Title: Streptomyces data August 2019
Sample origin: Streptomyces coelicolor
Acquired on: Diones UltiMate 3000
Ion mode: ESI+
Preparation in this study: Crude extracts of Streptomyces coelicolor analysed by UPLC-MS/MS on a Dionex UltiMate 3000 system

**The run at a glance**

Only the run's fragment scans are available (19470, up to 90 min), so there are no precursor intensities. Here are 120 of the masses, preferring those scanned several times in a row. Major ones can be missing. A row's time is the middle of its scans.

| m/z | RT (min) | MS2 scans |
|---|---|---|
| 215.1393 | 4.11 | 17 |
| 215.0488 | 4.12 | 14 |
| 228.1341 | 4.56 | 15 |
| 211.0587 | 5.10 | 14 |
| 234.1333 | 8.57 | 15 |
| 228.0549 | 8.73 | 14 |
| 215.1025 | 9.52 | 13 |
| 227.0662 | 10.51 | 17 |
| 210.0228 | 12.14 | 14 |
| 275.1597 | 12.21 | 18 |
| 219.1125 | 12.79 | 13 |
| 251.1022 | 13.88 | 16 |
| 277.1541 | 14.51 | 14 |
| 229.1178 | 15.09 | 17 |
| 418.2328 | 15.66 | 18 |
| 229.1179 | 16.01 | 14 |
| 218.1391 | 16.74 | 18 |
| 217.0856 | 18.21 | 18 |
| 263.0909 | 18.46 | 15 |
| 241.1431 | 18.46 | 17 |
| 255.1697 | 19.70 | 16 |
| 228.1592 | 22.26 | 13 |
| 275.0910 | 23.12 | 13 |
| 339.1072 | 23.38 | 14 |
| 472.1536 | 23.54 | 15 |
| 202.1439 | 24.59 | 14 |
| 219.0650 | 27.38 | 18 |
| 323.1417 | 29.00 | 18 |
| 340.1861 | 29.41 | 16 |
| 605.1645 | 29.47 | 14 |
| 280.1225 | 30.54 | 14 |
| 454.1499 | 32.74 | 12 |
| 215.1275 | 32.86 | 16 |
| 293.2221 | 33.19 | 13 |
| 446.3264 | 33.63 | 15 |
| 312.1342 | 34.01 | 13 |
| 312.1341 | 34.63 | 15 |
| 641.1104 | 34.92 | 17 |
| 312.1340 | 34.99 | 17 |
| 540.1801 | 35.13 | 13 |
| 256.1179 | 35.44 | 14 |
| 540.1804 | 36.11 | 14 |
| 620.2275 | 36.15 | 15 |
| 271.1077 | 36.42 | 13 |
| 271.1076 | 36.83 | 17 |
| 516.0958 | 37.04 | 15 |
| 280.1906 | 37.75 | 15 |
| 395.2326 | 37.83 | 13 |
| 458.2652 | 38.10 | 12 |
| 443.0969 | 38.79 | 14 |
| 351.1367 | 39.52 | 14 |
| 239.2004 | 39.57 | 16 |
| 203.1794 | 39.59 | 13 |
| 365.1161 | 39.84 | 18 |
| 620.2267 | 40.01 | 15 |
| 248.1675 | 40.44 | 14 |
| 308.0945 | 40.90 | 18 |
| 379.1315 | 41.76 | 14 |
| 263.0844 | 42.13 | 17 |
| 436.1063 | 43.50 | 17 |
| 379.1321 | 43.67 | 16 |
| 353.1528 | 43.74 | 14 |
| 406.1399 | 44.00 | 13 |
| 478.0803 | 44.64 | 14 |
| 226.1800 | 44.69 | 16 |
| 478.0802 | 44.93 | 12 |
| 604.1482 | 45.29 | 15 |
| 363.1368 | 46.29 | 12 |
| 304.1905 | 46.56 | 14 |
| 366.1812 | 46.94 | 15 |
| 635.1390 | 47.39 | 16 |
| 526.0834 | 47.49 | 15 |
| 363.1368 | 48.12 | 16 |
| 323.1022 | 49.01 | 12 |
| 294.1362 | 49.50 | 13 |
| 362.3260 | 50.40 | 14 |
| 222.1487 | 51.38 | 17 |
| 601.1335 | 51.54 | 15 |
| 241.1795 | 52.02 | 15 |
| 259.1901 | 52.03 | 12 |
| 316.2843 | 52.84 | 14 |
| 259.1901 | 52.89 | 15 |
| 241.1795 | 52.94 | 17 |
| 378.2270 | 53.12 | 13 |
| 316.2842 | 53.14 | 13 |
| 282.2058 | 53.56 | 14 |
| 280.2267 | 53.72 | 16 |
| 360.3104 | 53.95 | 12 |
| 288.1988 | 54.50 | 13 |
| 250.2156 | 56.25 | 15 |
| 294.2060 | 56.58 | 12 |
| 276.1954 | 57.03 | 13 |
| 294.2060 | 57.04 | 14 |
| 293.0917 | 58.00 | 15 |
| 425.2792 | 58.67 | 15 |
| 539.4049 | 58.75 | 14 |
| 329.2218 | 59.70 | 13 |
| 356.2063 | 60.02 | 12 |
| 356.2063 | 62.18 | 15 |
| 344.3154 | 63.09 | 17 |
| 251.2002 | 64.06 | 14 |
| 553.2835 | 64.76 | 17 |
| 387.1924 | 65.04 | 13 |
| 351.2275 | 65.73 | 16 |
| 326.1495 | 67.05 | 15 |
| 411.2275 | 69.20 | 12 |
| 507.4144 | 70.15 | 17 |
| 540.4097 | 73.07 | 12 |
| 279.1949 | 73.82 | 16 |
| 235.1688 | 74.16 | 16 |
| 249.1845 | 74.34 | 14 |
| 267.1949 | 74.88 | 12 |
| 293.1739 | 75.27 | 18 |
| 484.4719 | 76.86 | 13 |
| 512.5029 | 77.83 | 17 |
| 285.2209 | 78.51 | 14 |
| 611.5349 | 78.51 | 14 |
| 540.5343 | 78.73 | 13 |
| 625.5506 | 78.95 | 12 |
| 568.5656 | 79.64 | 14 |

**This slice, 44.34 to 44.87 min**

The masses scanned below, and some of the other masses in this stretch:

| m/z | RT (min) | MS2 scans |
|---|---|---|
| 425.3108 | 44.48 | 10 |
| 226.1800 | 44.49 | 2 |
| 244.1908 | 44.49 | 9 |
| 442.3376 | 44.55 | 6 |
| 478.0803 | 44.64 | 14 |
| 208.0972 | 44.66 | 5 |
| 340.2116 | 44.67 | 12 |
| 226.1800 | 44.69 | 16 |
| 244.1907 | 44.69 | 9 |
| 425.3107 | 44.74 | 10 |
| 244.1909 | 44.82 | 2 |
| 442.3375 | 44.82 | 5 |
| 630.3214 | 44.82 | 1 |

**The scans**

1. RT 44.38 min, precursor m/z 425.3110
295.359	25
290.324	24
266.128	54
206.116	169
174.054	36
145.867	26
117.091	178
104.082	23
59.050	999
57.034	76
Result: Fragments: 117.091 C6H13O2+, 59.050 C3H7O+, 57.034 C3H5O+. [M+H]+ of C21H44O8: PPG (7), CC(O)COC(C)COC(C)COC(C)COC(C)COC(C)COC(C)CO.
Chance of each structure for C21H44O8 [M+H]+: PPG (7), CC(O)COC(C)COC(C)COC(C)COC(C)COC(C)COC(C)CO 94% | not listed 6%

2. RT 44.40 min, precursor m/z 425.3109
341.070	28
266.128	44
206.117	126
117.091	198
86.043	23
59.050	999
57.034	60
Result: Fragments: 117.091 C6H13O2+, 59.050 C3H7O+. [M+H]+ of C21H44O8: PPG (7), CC(O)COC(C)COC(C)COC(C)COC(C)COC(C)COC(C)CO.
Chance of each structure for C21H44O8 [M+H]+: PPG (7), CC(O)COC(C)COC(C)COC(C)COC(C)COC(C)COC(C)CO 95% | not listed 5%

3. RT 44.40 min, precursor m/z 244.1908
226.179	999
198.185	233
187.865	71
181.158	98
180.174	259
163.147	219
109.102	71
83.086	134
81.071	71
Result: Fragment formulas: 226.179 C13H24NO2+, 198.185 C12H24NO+, 180.174 C12H22N+. C13H26NO3+; most likely C13H25NO3 as [M+H]+. No structure assigned. Class: Fatty Acyls.
Chance of each structure for C13H25NO3 [M+H]+: 13-amino-13-oxotridecanoic acid, NC(=O)CCCCCCCCCCCC(=O)O (in silico) 21% | not listed 79%

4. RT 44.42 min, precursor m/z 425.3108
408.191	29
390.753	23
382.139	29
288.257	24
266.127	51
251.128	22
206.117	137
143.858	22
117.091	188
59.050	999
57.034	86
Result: Fragments: 117.091 C6H13O2+, 59.050 C3H7O+, 57.034 C3H5O+. [M+H]+ of C21H44O8: PPG (7), CC(O)COC(C)COC(C)COC(C)COC(C)COC(C)COC(C)CO. Class: Organooxygen compounds.
Chance of each structure for C21H44O8 [M+H]+: PPG (7), CC(O)COC(C)COC(C)COC(C)COC(C)COC(C)COC(C)CO 94% | not listed 6%

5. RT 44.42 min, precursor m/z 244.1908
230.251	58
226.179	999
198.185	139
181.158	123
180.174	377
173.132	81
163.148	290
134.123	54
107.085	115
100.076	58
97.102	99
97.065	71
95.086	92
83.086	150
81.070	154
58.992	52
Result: Peaks explained: 226.179 C13H24NO2+, 180.174 C12H22N+, 163.148 C12H19+. C13H26NO3+; most likely C13H25NO3 as [M+H]+. No structure assigned. Class: Fatty Acyls.
Chance of each structure for C13H25NO3 [M+H]+: 13-amino-13-oxotridecanoic acid, NC(=O)CCCCCCCCCCCC(=O)O (in silico) 21% | not listed 79%

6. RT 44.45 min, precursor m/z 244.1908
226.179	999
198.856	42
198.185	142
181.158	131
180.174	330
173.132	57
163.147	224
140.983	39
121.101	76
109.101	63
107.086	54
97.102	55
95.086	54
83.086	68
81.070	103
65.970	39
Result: Assigned ions: 226.179 C13H24NO2+, 198.185 C12H24NO+, 180.174 C12H22N+, 163.147 C12H19+. C13H26NO3+; most likely C13H25NO3 as [M+H]+. No structure assigned.
Chance of each structure for C13H25NO3 [M+H]+: 13-amino-13-oxotridecanoic acid, NC(=O)CCCCCCCCCCCC(=O)O (in silico) 21% | not listed 79%

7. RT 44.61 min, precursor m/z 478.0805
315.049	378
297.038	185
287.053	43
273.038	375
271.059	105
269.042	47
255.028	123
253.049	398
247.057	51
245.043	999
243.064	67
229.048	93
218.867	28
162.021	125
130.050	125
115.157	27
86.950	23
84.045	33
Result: Fragments: 273.038 C14H9O6+, 253.049 C15H9O4+, 245.043 C13H9O5+, 162.021 C5H8NO3S+. The ion is C21H20NO10S+.

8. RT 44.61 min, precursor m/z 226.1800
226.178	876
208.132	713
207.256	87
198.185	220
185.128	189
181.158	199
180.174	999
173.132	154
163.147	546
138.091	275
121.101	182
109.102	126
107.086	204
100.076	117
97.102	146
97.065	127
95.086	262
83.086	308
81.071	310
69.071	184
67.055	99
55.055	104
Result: Assigned product ions: 180.174 C12H22N+, 163.147 C12H19+, 138.091 C8H12NO+, 95.086 C7H11+, 83.086 C6H11+, 81.071 C6H9+. The ion is C13H24NO2+.

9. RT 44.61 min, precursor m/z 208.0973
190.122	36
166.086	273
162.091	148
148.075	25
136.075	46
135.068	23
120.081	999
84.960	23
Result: The precursor loses C2H2O (ketene) to 166.086. Marker ions: 120.081 phenylalanine immonium. [M+H]+, C11H13NO3, CC(=O)NC(Cc1ccccc1)C(=O)O, N-acetylphenylalanine [level 2]

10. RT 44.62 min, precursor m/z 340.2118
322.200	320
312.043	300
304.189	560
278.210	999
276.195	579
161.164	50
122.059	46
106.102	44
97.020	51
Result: Assigned product ions: 322.200 C18H28NO4+, 304.189 C18H26NO3+, 278.210 C17H28NO2+, 276.195 C17H26NO2+. The ion is C18H30NO5+.

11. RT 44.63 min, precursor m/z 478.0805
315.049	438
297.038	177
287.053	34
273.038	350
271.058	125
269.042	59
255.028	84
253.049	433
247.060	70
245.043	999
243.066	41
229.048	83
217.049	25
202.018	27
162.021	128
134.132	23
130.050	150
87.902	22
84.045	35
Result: Peaks explained: 273.038 C14H9O6+, 253.049 C15H9O4+, 245.043 C13H9O5+, 130.050 C5H8NO3+. The ion is C21H20NO10S+.

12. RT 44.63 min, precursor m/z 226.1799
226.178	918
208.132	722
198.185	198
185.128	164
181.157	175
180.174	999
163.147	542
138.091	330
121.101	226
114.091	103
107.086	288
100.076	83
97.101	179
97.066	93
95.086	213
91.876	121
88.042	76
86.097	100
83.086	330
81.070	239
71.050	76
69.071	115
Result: The ion is C13H24NO2+.

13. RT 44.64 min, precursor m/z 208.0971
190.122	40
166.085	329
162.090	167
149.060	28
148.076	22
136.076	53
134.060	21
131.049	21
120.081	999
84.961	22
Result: Assigned product ions: 166.085 C9H12NO2+, 162.090 C10H12NO+, 149.060 C9H9O2+, 120.081 C8H10N+. [M+H]+, C11H13NO3, CC(=O)NC(Cc1ccccc1)C(=O)O, N-acetylphenylalanine [level 2] Regioisomers cannot be ruled out by MS2.

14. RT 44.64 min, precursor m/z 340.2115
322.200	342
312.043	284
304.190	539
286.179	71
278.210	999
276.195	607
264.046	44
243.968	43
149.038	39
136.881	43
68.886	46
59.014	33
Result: Fragments: 304.190 C18H26NO3+, 278.210 C17H28NO2+, 276.195 C17H26NO2+. The ion is C18H30NO5+.

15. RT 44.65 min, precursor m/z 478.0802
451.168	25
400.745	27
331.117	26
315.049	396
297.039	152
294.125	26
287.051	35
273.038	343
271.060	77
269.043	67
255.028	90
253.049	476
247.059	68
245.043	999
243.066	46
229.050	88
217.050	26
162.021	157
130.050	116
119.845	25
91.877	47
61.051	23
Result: The ion is C21H20NO10S+.

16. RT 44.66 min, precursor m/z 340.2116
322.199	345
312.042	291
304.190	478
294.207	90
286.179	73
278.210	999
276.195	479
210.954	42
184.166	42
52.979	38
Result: Assigned ions: 278.210 C17H28NO2+, 276.195 C17H26NO2+. C18H30NO5+; most likely C18H29NO5 as [M+H]+. No structure assigned.

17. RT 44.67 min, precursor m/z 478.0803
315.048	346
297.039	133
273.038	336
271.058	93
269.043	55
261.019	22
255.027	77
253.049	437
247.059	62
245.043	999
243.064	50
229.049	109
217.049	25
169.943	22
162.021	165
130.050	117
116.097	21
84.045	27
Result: Assigned product ions: 297.039 C16H9O6+, 273.038 C14H9O6+, 253.049 C15H9O4+, 245.043 C13H9O5+, 162.021 C5H8NO3S+, 130.050 C5H8NO3+. The ion is C21H20NO10S+.

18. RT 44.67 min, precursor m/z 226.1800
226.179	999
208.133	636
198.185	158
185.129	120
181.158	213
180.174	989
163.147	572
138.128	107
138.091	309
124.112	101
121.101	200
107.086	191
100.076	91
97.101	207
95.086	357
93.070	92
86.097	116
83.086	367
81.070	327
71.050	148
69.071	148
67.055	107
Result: Assigned ions: 180.174 C12H22N+, 163.147 C12H19+, 138.091 C8H12NO+, 95.086 C7H11+, 83.086 C6H11+, 81.070 C6H9+. The ion is C13H24NO2+.

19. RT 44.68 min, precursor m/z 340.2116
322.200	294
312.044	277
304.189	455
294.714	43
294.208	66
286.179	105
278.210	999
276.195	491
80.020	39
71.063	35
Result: Fragments: 304.189 C18H26NO3+, 278.210 C17H28NO2+, 276.195 C17H26NO2+. C18H30NO5+; most likely C18H29NO5 as [M+H]+. No structure assigned.

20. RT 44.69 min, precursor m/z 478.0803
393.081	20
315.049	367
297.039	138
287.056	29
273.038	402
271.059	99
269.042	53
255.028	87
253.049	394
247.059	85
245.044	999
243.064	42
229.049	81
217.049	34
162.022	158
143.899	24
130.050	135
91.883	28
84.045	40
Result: Peaks explained: 273.038 C14H9O6+, 253.049 C15H9O4+, 245.044 C13H9O5+. The ion is C21H20NO10S+.

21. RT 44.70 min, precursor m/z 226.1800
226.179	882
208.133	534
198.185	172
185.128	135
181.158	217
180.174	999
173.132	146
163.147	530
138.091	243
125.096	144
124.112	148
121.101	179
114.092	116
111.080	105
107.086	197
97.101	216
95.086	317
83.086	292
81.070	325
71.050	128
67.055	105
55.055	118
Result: Assigned ions: 180.174 C12H22N+, 163.147 C12H19+, 138.091 C8H12NO+, 95.086 C7H11+, 83.086 C6H11+, 81.070 C6H9+. The ion is C13H24NO2+.

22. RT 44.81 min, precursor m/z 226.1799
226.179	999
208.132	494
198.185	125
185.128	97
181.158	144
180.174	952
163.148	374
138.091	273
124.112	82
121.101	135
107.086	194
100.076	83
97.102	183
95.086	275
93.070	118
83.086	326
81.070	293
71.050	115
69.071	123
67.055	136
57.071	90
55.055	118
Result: Fragments: 180.174 C12H22N+, 163.148 C12H19+, 138.091 C8H12NO+, 95.086 C7H11+, 83.086 C6H11+, 81.070 C6H9+. The ion is C13H24NO2+.

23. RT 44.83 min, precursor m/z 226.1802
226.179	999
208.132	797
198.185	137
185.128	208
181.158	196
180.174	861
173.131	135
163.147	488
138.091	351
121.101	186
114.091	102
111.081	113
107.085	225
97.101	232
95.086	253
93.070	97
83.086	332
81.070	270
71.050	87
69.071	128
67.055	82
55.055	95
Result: Assigned product ions: 180.174 C12H22N+, 163.147 C12H19+, 138.091 C8H12NO+, 95.086 C7H11+, 83.086 C6H11+, 81.070 C6H9+. The ion is C13H24NO2+.

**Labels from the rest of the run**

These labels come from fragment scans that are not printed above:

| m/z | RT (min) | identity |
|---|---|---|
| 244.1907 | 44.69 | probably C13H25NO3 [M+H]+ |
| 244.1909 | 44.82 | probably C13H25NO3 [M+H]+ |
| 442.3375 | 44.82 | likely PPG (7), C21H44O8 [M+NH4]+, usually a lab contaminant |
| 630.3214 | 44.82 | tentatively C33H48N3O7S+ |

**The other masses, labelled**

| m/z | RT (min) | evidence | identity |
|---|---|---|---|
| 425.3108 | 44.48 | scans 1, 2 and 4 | PPG (7), C21H44O8 [M+H]+, usually a lab contaminant |
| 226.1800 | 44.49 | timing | probably [M+H-H2O]+ of the molecule that gives 244.1908 (C13H25NO3) |
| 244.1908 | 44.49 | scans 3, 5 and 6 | probably C13H25NO3 [M+H]+ |
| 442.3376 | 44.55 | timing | probably [M+NH4]+ of the molecule that gives 425.3108 (PPG (7)), usually a lab contaminant |
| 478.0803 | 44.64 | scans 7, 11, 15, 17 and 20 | C21H20NO10S+ |
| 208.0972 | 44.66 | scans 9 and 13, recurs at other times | putatively N-acetylphenylalanine, C11H13NO3 [M+H]+ (perhaps background, or a peak's tail) |
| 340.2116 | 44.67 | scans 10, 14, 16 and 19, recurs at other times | probably C18H29NO5 [M+H]+ (perhaps background, or a peak's tail) |
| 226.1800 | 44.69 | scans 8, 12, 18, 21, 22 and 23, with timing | probably [M+H-H2O]+ of the molecule that gives 244.1907 (C13H25NO3) |
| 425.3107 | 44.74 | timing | probably [M+H]+ of the molecule that gives 442.3375 (likely PPG (7)), usually a lab contaminant |

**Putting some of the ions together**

- At 44.48 min, 2 masses probably come from one molecule, PPG (7) (C21H44O8), usually a lab contaminant: 425.3108 [M+H]+ and 442.3376 [M+NH4]+.
- At 44.49 min, 2 masses probably come from one molecule, C13H25NO3: 244.1908 [M+H]+ and 226.1800 [M+H-H2O]+.
- At 44.69 min, 2 masses probably come from one molecule, C13H25NO3: 244.1907 [M+H]+ and 226.1800 [M+H-H2O]+.
- At 44.82 min, 2 masses probably come from one molecule, likely PPG (7) (C21H44O8), usually a lab contaminant: 442.3375 [M+NH4]+ and 425.3107 [M+H]+.